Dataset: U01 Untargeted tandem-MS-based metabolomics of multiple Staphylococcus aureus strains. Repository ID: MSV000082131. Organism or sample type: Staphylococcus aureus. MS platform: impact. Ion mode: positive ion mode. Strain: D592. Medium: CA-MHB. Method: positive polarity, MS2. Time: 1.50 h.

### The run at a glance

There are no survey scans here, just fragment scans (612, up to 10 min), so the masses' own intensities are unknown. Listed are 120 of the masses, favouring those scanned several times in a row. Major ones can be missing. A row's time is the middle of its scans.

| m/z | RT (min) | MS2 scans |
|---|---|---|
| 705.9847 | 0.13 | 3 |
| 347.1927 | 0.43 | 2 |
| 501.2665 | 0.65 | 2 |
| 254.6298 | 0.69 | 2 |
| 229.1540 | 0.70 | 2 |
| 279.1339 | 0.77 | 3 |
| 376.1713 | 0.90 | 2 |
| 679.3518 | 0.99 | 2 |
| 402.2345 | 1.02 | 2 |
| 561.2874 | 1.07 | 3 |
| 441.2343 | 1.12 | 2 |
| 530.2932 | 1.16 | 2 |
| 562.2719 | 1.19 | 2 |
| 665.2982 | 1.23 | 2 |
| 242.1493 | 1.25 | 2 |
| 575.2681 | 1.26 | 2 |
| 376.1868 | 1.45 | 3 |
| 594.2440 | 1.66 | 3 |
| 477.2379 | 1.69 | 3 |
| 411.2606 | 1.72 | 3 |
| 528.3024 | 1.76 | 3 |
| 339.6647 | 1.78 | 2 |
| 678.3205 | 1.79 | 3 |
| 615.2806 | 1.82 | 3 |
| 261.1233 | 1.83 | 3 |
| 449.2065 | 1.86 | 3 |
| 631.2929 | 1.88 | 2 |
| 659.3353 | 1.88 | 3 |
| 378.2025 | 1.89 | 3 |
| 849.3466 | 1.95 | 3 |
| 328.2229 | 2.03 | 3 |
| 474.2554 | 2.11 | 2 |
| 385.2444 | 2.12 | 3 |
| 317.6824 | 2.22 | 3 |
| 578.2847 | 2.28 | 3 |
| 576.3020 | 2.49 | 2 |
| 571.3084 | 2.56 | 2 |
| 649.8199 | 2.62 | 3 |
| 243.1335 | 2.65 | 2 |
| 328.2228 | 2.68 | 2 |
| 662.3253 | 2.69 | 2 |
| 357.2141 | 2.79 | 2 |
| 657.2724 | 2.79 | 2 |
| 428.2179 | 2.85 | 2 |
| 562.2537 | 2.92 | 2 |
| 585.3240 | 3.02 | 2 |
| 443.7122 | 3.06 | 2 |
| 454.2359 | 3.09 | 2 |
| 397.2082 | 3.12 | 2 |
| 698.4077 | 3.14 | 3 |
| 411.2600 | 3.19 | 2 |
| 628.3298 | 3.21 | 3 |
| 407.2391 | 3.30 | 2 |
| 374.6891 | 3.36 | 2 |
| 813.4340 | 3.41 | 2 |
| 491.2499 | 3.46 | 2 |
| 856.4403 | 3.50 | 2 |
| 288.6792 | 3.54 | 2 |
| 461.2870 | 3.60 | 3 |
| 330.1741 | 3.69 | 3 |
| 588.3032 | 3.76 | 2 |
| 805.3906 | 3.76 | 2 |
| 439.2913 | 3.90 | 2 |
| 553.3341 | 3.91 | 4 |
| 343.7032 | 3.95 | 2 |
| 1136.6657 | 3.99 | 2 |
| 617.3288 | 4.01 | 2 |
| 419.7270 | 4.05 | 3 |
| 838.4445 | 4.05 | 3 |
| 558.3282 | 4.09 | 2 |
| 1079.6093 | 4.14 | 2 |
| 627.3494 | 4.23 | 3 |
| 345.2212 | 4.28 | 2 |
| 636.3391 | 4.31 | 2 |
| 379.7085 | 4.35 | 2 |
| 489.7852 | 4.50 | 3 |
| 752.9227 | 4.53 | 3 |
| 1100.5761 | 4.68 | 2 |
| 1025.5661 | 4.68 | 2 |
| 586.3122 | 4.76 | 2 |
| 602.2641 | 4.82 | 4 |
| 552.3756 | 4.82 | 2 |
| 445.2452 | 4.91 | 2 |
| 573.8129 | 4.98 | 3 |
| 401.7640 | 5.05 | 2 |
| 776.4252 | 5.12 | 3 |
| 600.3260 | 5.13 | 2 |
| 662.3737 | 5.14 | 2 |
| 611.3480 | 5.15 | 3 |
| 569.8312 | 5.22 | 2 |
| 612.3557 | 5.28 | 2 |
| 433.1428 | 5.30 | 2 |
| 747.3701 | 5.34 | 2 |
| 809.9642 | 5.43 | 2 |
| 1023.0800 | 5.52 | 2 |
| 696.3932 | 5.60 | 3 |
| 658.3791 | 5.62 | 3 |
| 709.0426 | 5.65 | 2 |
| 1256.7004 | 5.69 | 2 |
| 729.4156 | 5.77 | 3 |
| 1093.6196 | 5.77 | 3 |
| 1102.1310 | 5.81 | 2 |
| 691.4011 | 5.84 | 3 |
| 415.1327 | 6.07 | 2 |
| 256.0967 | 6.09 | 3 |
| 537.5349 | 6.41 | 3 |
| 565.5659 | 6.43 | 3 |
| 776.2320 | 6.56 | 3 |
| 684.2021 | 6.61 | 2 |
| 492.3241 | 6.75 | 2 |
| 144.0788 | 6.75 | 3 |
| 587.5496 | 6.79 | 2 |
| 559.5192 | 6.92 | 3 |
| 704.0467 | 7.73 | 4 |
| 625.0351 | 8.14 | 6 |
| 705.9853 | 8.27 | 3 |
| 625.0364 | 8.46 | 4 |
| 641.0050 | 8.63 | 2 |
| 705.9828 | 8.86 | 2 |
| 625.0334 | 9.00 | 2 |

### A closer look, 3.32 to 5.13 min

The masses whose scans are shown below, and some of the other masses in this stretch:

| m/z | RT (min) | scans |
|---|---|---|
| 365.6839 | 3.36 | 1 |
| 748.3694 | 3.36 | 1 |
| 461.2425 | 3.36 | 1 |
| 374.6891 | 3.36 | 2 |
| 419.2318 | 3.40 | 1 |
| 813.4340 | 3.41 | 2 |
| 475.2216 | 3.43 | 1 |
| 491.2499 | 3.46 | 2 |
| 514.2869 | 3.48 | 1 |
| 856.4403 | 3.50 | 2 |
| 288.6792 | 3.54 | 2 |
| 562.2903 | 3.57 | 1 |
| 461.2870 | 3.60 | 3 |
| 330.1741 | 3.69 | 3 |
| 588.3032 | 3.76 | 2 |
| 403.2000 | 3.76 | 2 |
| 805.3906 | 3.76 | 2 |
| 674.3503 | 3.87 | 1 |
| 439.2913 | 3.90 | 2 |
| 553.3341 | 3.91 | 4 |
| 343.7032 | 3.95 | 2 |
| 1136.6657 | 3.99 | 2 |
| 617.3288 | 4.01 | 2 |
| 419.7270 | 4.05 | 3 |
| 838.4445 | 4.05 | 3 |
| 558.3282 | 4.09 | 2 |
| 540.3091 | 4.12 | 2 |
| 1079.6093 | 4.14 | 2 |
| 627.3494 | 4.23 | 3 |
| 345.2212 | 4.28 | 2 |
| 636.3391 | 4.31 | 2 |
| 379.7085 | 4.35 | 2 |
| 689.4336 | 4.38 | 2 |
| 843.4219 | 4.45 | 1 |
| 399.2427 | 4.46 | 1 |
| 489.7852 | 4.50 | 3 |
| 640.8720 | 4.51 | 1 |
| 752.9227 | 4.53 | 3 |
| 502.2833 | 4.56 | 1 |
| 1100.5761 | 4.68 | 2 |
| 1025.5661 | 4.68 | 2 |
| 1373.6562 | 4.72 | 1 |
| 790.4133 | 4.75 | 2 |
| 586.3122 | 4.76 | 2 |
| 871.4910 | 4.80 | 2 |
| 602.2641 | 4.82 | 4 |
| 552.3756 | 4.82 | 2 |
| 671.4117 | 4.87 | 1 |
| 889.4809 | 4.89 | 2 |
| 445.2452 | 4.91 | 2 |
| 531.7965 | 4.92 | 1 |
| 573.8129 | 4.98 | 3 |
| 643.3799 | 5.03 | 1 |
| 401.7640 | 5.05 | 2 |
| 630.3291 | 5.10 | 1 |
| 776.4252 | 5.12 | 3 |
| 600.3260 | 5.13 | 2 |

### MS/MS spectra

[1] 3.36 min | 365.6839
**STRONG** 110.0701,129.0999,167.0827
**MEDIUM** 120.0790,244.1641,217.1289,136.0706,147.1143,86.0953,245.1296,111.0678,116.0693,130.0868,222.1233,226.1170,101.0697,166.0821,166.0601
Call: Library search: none. No confident formula. Small ions: 130.0868 C6H12NO2+, 116.0693 C5H10NO2+, 101.0697 C4H9N2O+, 86.0953 C5H12N+. Commonly read as 86.0953 (leucine or isoleucine immonium), though other structures fit.

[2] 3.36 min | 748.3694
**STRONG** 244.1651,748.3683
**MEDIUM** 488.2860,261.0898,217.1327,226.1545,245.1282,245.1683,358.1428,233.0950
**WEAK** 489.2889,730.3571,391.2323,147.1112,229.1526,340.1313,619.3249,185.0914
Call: Likely CSCCC(NC(=O)C(N)CCC(=O)O)C(=O)N1CCCC1C(=O)NC(Cc1ccccc1)C(=O)N1CCCC1C(=O)NC(CCCCN)C(=O)O or a close isomer (C35H53N7O9S, [M+H]+).
Peak formulas, by exact mass:
m/z 748.3683 C35H54N7O9S+ (precursor)
m/z 730.3571 C35H52N7O8S+ (loss of H2O)
m/z 619.3249 C30H47N6O6S+ (loss of C5H7NO3)
m/z 245.1282 C14H17N2O2+
m/z 244.1651 C11H22N3O3+
m/z 229.1526 C11H21N2O3+
m/z 226.1545 C11H20N3O2+
m/z 217.1327 C13H17N2O+
m/z 185.0914 C8H13N2O3+
m/z 147.1112 C6H15N2O2+

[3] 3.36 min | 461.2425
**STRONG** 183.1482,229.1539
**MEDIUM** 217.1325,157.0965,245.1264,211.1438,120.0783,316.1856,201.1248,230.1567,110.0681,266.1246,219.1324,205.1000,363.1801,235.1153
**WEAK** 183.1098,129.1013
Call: C20H37N4O6S+; most likely C20H36N4O6S as [M+H]+. No structure assigned. Likely class: Carboxylic acids and derivatives. A better scan would help confirm this.
Candidates for C20H36N4O6S [M+H]+, with the chance of each:
11% CCC(C)C(NC(=O)C1CCCN1C(=O)C(CCSC)NC(=O)C(N)C(C)O)C(=O)O (in silico)
5% CSCCC(NC(=O)C(N)C(C)O)C(=O)N1CCCC1C(=O)NC(CC(C)C)C(=O)O (in silico)
84% none of these
Peak formulas, by exact mass:
m/z 316.1856 C14H26N3O5+ (loss of C6H11NOS)
m/z 245.1264 C14H17N2O2+
m/z 229.1539 C11H21N2O3+
m/z 219.1324 C9H19N2O4+
m/z 217.1325 C13H17N2O+
m/z 211.1438 C11H19N2O2+
m/z 183.1482 C10H19N2O+
m/z 157.0965 C7H13N2O2+
m/z 129.1013 C6H13N2O+

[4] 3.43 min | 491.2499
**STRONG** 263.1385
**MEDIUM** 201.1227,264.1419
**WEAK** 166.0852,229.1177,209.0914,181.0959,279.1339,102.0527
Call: C24H35N4O7+; most likely C24H34N4O7 as [M+H]+. No structure assigned. Likely class: Carboxylic acids and derivatives.
Candidates for C24H34N4O7 [M+H]+, with the chance of each:
14% CCC(C)C(NC(=O)C(N)CC(=O)O)C(=O)N1CCCC1C(=O)NC(Cc1ccccc1)C(=O)O
12% CC(C)C(NC(=O)C(N)CCC(=O)O)C(=O)N1CCCC1C(=O)NC(Cc1ccccc1)C(=O)O (in silico)
74% none of these
Peak formulas, by exact mass:
m/z 279.1339 C14H19N2O4+
m/z 263.1385 C14H19N2O3+
m/z 229.1177 C10H17N2O4+
m/z 209.0914 C10H13N2O3+
m/z 201.1227 C9H17N2O3+
m/z 181.0959 C9H13N2O2+
m/z 166.0852 C9H12NO2+

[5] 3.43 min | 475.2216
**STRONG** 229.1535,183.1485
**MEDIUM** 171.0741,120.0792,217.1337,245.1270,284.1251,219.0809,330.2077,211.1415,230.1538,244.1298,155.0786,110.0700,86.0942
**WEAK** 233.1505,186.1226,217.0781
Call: Best ion formula, uncertain: C20H35N4O7S+.
Peak formulas, by exact mass:
m/z 330.2077 C17H32NO3S+ (loss of C3H3N3O4)
m/z 245.1270 C14H17N2O2+
m/z 230.1538 C15H20NO+
m/z 229.1535 C11H21N2O3+
m/z 217.1337 C13H17N2O+
m/z 211.1415 C11H19N2O2+
m/z 186.1226 C8H16N3O2+
m/z 183.1485 C10H19N2O+
m/z 171.0741 C7H11N2O3+
m/z 120.0792 C8H10N+
m/z 110.0700 C5H8N3+

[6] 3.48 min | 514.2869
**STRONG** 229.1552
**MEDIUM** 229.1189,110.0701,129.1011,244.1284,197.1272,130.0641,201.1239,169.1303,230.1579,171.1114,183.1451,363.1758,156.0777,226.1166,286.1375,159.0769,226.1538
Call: C23H40N5O8+; most likely C23H39N5O8 as [M+H]+. No structure assigned. A better scan would help confirm this.
Peak formulas, by exact mass:
m/z 286.1375 C12H20N3O5+
m/z 244.1284 C10H18N3O4+
m/z 229.1552 C11H21N2O3+
m/z 229.1189 C10H17N2O4+
m/z 226.1538 C11H20N3O2+
m/z 226.1166 C10H16N3O3+
m/z 201.1239 C9H17N2O3+
m/z 197.1272 C10H17N2O2+
m/z 171.1114 C8H15N2O2+
m/z 159.0769 C6H11N2O3+
m/z 130.0641 C9H8N+
m/z 129.1011 C6H13N2O+
m/z 110.0701 C5H8N3+

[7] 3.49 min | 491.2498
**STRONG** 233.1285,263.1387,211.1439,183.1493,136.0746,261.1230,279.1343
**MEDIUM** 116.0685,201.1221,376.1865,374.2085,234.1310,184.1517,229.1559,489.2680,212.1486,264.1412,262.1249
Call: C24H35N4O7+; most likely C24H34N4O7 as [M+H]+. No structure assigned.
Peak formulas, by exact mass:
m/z 376.1865 C19H26N3O5+ (loss of C5H9NO2)
m/z 263.1387 C14H19N2O3+
m/z 261.1230 C14H17N2O3+
m/z 233.1285 C13H17N2O2+
m/z 211.1439 C11H19N2O2+
m/z 201.1221 C9H17N2O3+
m/z 183.1493 C10H19N2O+
m/z 136.0746 C8H10NO+

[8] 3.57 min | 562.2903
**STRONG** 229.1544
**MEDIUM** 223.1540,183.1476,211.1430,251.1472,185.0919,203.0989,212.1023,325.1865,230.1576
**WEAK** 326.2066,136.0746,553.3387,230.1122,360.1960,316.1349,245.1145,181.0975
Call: C24H44N5O8S+; most likely C24H43N5O8S as [M+H]+. No structure assigned. A better scan would help confirm this.
Peak formulas, by exact mass:
m/z 316.1349 C14H22NO7+
m/z 230.1122 C9H16N3O4+
m/z 229.1544 C11H21N2O3+
m/z 212.1023 C9H14N3O3+
m/z 211.1430 C11H19N2O2+
m/z 185.0919 C8H13N2O3+
m/z 183.1476 C10H19N2O+
m/z 181.0975 C9H13N2O2+
m/z 136.0746 C8H10NO+

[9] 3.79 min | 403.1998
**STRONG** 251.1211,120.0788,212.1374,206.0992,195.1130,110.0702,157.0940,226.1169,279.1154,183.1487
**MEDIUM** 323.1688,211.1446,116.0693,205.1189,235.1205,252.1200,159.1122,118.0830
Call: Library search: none. No confident formula. Small ions: 116.0693 C5H10NO2+.

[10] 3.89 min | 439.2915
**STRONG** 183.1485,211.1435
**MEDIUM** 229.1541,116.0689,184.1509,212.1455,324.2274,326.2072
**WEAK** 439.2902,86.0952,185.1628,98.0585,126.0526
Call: C22H39N4O5+; most likely C22H38N4O5 as [M+H]+. No structure assigned. Likely class: Polypeptides.
Candidates for C22H38N4O5 [M+H]+, with the chance of each:
7% CC(C)CC(N)C(=O)N1CCCC1C(=O)NC(CC(C)C)C(=O)N1CCCC1C(=O)O (in silico)
4% CCC(C)C(N)C(=O)N1CCCC1C(=O)NC(CC(C)C)C(=O)N1CCCC1C(=O)O (in silico)
3% CCC(C)C(NC(=O)C1CCCN1C(=O)C(N)CC(C)C)C(=O)N1CCCC1C(=O)O (in silico)
86% none of these
Peak formulas, by exact mass:
m/z 439.2902 C22H39N4O5+ (precursor)
m/z 324.2274 C17H30N3O3+ (loss of C5H9NO2)
m/z 229.1541 C11H21N2O3+
m/z 211.1435 C11H19N2O2+
m/z 183.1485 C10H19N2O+
m/z 86.0952 C5H12N+

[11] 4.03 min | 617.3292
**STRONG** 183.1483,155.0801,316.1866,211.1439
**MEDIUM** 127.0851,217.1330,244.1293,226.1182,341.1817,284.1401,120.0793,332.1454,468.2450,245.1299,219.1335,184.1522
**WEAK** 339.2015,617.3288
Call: C30H45N6O8+; most likely C30H44N6O8 as [M+H]+. No structure assigned.
Peak formulas, by exact mass:
m/z 617.3288 C30H45N6O8+ (precursor)
m/z 245.1299 C19H17+
m/z 226.1182 C10H16N3O3+
m/z 217.1330 C13H17N2O+
m/z 211.1439 C11H19N2O2+
m/z 183.1483 C10H19N2O+
m/z 155.0801 C7H11N2O2+
m/z 127.0851 C6H11N2O+
m/z 120.0793 C8H10N+

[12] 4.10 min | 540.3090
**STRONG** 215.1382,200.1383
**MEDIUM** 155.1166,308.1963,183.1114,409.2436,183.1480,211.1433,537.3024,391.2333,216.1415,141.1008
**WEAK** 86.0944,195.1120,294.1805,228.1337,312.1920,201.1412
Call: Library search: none. Candidate ion formulas, none certain: C27H46N3O6S+, score 0.26.

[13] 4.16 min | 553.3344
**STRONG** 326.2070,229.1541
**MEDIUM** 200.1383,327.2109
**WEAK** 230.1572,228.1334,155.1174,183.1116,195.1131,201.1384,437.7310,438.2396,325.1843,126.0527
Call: C26H45N6O7+; most likely C26H44N6O7 as [M+H]+. No structure assigned. Likely class: Polypeptides.
Peak formulas, by exact mass:
m/z 229.1541 C11H21N2O3+
m/z 228.1334 C10H18N3O3+
m/z 201.1384 C13H17N2+
m/z 200.1383 C9H18N3O2+
m/z 195.1131 C10H15N2O2+
m/z 183.1116 C9H15N2O2+
m/z 155.1174 C8H15N2O+

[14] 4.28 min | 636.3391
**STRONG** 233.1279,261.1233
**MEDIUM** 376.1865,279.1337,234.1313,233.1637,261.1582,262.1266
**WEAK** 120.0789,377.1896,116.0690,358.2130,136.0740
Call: C34H46N5O7+; most likely C34H45N5O7 as [M+H]+. No structure assigned.
Candidates for C34H45N5O7 [M+H]+, with the chance of each:
7% CCC(C)C(NC(=O)C(N)Cc1ccccc1)C(=O)N1CCCC1C(=O)NC(Cc1ccc(O)cc1)C(=O)N1CCCC1C(=O)O (in silico)
5% CC(C)CC(NC(=O)C(N)Cc1ccccc1)C(=O)N1CCCC1C(=O)NC(Cc1ccc(O)cc1)C(=O)N1CCCC1C(=O)O (in silico)
88% none of these
Peak formulas, by exact mass:
m/z 279.1337 C14H19N2O4+
m/z 261.1582 C15H21N2O2+
m/z 261.1233 C14H17N2O3+
m/z 233.1637 C14H21N2O+
m/z 233.1279 C13H17N2O2+
m/z 120.0789 C8H10N+
m/z 116.0690 C5H10NO2+

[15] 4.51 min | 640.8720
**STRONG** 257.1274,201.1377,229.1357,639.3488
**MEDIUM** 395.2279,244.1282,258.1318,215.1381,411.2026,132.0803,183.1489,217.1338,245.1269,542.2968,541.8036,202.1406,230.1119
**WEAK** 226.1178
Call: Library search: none. No confident formula. Small ions: 132.0803 C9H10N+.

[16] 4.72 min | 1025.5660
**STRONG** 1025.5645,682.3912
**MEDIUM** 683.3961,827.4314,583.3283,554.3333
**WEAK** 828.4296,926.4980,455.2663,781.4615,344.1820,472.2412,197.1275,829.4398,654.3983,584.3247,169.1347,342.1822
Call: Best ion formula, uncertain: C50H77N10O13+.
Peak formulas, by exact mass:
m/z 1025.5645 C50H77N10O13+ (precursor)
m/z 926.4980 C45H68N9O12+ (loss of C5H9NO)
m/z 197.1275 C10H17N2O2+

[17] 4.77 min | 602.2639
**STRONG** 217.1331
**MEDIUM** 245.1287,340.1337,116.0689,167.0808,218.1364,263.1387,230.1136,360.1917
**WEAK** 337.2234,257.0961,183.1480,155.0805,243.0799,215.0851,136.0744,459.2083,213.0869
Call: C29H40N5O7S+; most likely C29H39N5O7S as [M+H]+. No structure assigned.
Candidates for C29H39N5O7S [M+H]+, with the chance of each:
22% CSCCC(NC(=O)C1CCC(=O)N1)C(=O)N1CCCC1C(=O)NC(Cc1ccccc1)C(=O)N1CCCC1C(=O)O (in silico)
78% none of these
Peak formulas, by exact mass:
m/z 263.1387 C14H19N2O3+
m/z 217.1331 C13H17N2O+
m/z 213.0869 C9H13N2O4+
m/z 183.1480 C10H19N2O+
m/z 167.0808 C8H11N2O2+
m/z 155.0805 C7H11N2O2+
m/z 136.0744 C8H10NO+

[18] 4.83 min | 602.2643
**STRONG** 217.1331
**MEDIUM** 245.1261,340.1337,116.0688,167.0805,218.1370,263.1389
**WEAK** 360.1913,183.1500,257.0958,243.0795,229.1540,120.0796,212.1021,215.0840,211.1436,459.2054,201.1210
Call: C29H40N5O7S+; most likely C29H39N5O7S as [M+H]+. No structure assigned.
Candidates for C29H39N5O7S [M+H]+, with the chance of each:
22% CSCCC(NC(=O)C1CCC(=O)N1)C(=O)N1CCCC1C(=O)NC(Cc1ccccc1)C(=O)N1CCCC1C(=O)O (in silico)
78% none of these
Peak formulas, by exact mass:
m/z 245.1261 C14H17N2O2+
m/z 229.1540 C11H21N2O3+
m/z 217.1331 C13H17N2O+
m/z 212.1021 C9H14N3O3+
m/z 211.1436 C11H19N2O2+
m/z 167.0805 C8H11N2O2+
m/z 120.0796 C8H10N+

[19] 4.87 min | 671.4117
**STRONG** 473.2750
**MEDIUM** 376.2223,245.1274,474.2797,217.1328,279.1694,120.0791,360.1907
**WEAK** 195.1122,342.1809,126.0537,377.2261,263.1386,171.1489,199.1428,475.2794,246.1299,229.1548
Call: [M+H]+ of C35H54N6O7; a weak lead is CC(C)CC(NC(=O)C(Cc1ccccc1)NC(=O)C1CCCN1C(=O)C1CCCN1C(=O)C(NC(=O)C(N)C(C)C)C(C)C)C(=O)O or something close to it.
Peak formulas, by exact mass:
m/z 473.2750 C25H37N4O5+ (loss of C10H18N2O2)
m/z 360.1907 C19H26N3O4+
m/z 279.1694 C15H23N2O3+
m/z 263.1386 C14H19N2O3+
m/z 245.1274 C14H17N2O2+
m/z 229.1548 C11H21N2O3+
m/z 217.1328 C13H17N2O+
m/z 199.1428 C10H19N2O2+
m/z 195.1122 C10H15N2O2+
m/z 171.1489 C9H19N2O+
m/z 126.0537 C6H8NO2+
m/z 120.0791 C8H10N+

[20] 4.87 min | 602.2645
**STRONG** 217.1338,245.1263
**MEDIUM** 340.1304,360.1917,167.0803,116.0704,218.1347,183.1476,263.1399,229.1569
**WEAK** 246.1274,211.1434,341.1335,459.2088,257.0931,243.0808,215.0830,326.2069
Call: C29H40N5O7S+; most likely C29H39N5O7S as [M+H]+. No structure assigned.
Candidates for C29H39N5O7S [M+H]+, with the chance of each:
22% CSCCC(NC(=O)C1CCC(=O)N1)C(=O)N1CCCC1C(=O)NC(Cc1ccccc1)C(=O)N1CCCC1C(=O)O (in silico)
78% none of these
Peak formulas, by exact mass:
m/z 245.1263 C14H17N2O2+
m/z 229.1569 C16H21O+
m/z 217.1338 C13H17N2O+
m/z 211.1434 C11H19N2O2+
m/z 183.1476 C10H19N2O+
m/z 167.0803 C8H11N2O2+
m/z 116.0704 C5H10NO2+

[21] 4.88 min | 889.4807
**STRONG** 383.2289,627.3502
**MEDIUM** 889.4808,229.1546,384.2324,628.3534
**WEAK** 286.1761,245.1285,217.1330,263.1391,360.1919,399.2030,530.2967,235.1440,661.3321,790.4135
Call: [M+H]+ of C46H64N8O10; a weak lead is CCC(C)C(NC(=O)C1CCCN1C(=O)CNC(=O)C1CCCN1C(=O)C(Cc1ccccc1)NC(=O)C1CCCN1C(=O)C(Cc1ccc(O)cc1)NC(=O)C(N)C(C)C)C(=O)O or something close to it. Likely class: Carboxylic acids and derivatives.
Candidates for C46H64N8O10 [M+H]+, with the chance of each:
38% CCC(C)C(NC(=O)C1CCCN1C(=O)CNC(=O)C1CCCN1C(=O)C(Cc1ccccc1)NC(=O)C1CCCN1C(=O)C(Cc1ccc(O)cc1)NC(=O)C(N)C(C)C)C(=O)O
62% none of these
Peak formulas, by exact mass:
m/z 889.4808 C46H65N8O10+ (precursor)
m/z 263.1391 C14H19N2O3+
m/z 229.1546 C11H21N2O3+
m/z 217.1330 C13H17N2O+

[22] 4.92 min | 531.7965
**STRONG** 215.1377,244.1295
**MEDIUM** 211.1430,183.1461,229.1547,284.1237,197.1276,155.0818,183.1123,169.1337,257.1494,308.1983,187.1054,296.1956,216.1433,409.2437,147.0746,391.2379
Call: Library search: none. No confident formula. Small ions: 169.1337 C9H17N2O+, 147.0746 C5H11N2O3+.

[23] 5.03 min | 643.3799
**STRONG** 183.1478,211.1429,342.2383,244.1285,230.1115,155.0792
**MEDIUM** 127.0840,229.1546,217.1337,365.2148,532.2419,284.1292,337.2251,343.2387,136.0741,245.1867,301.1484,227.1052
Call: C33H51N6O7+; most likely C33H50N6O7 as [M+H]+. No structure assigned.
Candidates for C33H50N6O7 [M+H]+, with the chance of each:
9% CCC(C)C(NC(=O)C(NC(=O)C1CCCN1C(=O)C(Cc1ccccc1)NC(=O)C1CCCN1C(=O)CN)C(C)CC)C(=O)O
3% CCC(C)C(NC(=O)C1CCCN1C(=O)C(Cc1ccccc1)NC(=O)C1CCCN1C(=O)CN)C(=O)NC(CC(C)C)C(=O)O
88% none of these
Peak formulas, by exact mass:
m/z 337.2251 C22H29N2O+
m/z 301.1484 C12H21N4O5+
m/z 244.1285 C10H18N3O4+
m/z 230.1115 C9H16N3O4+
m/z 229.1546 C11H21N2O3+
m/z 227.1052 C15H15O2+
m/z 217.1337 C13H17N2O+
m/z 211.1429 C11H19N2O2+
m/z 183.1478 C10H19N2O+
m/z 136.0741 C8H10NO+

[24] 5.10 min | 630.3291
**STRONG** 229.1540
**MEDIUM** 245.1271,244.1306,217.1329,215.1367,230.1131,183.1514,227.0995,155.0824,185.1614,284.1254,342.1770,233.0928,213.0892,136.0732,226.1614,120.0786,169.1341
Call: Best ion formula, uncertain: C30H44N7O8+. The call may need more than this one scan.
Candidates for C30H43N7O8 [M+H]+, with the chance of each:
13% NCCCCC(NC(=O)C1CCC(=O)N1)C(=O)NC(Cc1ccccc1)C(=O)N1CCCC1C(=O)NC(CCC(N)=O)C(=O)O (in silico)
87% none of these
Peak formulas, by exact mass:
m/z 245.1271 C14H17N2O2+
m/z 229.1540 C11H21N2O3+
m/z 217.1329 C13H17N2O+
m/z 213.0892 C14H13O2+
m/z 169.1341 C9H17N2O+

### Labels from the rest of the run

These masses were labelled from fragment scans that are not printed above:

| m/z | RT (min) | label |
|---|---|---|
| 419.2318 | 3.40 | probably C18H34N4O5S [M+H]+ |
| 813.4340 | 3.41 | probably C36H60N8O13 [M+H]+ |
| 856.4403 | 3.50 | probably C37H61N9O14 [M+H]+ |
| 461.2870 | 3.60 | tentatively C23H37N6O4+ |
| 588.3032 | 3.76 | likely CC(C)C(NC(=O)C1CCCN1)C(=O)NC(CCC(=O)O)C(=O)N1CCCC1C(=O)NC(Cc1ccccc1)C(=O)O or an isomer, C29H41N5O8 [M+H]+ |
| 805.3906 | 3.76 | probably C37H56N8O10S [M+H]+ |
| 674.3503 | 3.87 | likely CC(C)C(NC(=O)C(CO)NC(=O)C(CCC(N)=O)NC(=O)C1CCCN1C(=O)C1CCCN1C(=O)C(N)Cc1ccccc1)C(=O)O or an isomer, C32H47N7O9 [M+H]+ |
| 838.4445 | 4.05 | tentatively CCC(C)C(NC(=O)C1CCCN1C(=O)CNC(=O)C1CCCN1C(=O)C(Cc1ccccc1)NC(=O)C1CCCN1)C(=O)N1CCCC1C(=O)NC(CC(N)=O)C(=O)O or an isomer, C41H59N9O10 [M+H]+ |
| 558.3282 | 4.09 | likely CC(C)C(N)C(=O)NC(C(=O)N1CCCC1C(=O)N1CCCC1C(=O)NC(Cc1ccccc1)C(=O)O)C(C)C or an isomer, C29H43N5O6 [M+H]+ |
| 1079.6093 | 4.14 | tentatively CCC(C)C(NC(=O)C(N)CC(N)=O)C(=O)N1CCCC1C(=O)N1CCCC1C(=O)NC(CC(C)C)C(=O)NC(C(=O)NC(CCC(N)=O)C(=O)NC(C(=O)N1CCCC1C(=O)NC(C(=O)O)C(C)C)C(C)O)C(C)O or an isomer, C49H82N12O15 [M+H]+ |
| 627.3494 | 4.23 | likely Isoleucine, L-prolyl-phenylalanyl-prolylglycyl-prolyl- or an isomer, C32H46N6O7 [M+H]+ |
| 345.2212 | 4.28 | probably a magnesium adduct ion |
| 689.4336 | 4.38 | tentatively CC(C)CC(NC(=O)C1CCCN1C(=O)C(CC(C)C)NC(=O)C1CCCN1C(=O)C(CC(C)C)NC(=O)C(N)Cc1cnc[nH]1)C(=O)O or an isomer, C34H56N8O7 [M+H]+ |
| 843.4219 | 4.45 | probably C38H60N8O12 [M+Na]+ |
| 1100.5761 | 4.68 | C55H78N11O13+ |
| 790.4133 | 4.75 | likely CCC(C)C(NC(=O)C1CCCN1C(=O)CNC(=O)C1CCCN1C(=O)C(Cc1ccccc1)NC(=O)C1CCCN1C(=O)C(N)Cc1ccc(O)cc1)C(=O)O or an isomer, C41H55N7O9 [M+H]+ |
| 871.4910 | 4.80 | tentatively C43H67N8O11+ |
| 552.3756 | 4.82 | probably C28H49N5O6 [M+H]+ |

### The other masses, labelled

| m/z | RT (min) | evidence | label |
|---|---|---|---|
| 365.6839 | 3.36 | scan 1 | unknown |
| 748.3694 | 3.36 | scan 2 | likely CSCCC(NC(=O)C(N)CCC(=O)O)C(=O)N1CCCC1C(=O)NC(Cc1ccccc1)C(=O)N1CCCC1C(=O)NC(CCCCN)C(=O)O or an isomer, C35H53N7O9S [M+H]+ |
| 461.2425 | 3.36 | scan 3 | probably C20H36N4O6S [M+H]+ |
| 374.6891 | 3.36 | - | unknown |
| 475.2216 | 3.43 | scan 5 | tentatively C20H35N4O7S+ |
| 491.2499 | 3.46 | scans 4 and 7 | probably C24H34N4O7 [M+H]+ |
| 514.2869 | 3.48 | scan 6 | probably C23H39N5O8 [M+H]+ |
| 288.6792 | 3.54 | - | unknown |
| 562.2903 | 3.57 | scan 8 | probably C24H43N5O8S [M+H]+ |
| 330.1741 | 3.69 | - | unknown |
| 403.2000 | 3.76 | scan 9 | unknown |
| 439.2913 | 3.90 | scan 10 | probably C22H38N4O5 [M+H]+ |
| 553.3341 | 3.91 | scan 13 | probably C26H44N6O7 [M+H]+ |
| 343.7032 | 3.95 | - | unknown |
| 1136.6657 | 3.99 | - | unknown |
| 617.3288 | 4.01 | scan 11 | probably C30H44N6O8 [M+H]+ |
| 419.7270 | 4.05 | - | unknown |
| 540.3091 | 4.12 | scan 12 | unknown |
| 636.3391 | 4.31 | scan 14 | probably C34H45N5O7 [M+H]+ |
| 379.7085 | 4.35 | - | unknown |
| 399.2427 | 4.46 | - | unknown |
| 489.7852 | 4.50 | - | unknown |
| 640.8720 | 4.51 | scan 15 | unknown |
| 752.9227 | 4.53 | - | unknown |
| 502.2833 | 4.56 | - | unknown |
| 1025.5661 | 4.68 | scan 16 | tentatively C50H77N10O13+ |
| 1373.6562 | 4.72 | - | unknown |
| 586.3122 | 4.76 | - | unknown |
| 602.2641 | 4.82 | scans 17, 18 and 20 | probably C29H39N5O7S [M+H]+ |
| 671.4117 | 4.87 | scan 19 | tentatively CC(C)CC(NC(=O)C(Cc1ccccc1)NC(=O)C1CCCN1C(=O)C1CCCN1C(=O)C(NC(=O)C(N)C(C)C)C(C)C)C(=O)O or an isomer, C35H54N6O7 [M+H]+ |
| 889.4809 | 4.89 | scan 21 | tentatively CCC(C)C(NC(=O)C1CCCN1C(=O)CNC(=O)C1CCCN1C(=O)C(Cc1ccccc1)NC(=O)C1CCCN1C(=O)C(Cc1ccc(O)cc1)NC(=O)C(N)C(C)C)C(=O)O or an isomer, C46H64N8O10 [M+H]+ |
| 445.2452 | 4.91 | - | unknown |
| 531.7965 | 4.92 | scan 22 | unknown |
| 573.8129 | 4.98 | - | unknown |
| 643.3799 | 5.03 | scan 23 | probably C33H50N6O7 [M+H]+ |
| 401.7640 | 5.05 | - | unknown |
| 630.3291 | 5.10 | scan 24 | tentatively C30H44N7O8+ |
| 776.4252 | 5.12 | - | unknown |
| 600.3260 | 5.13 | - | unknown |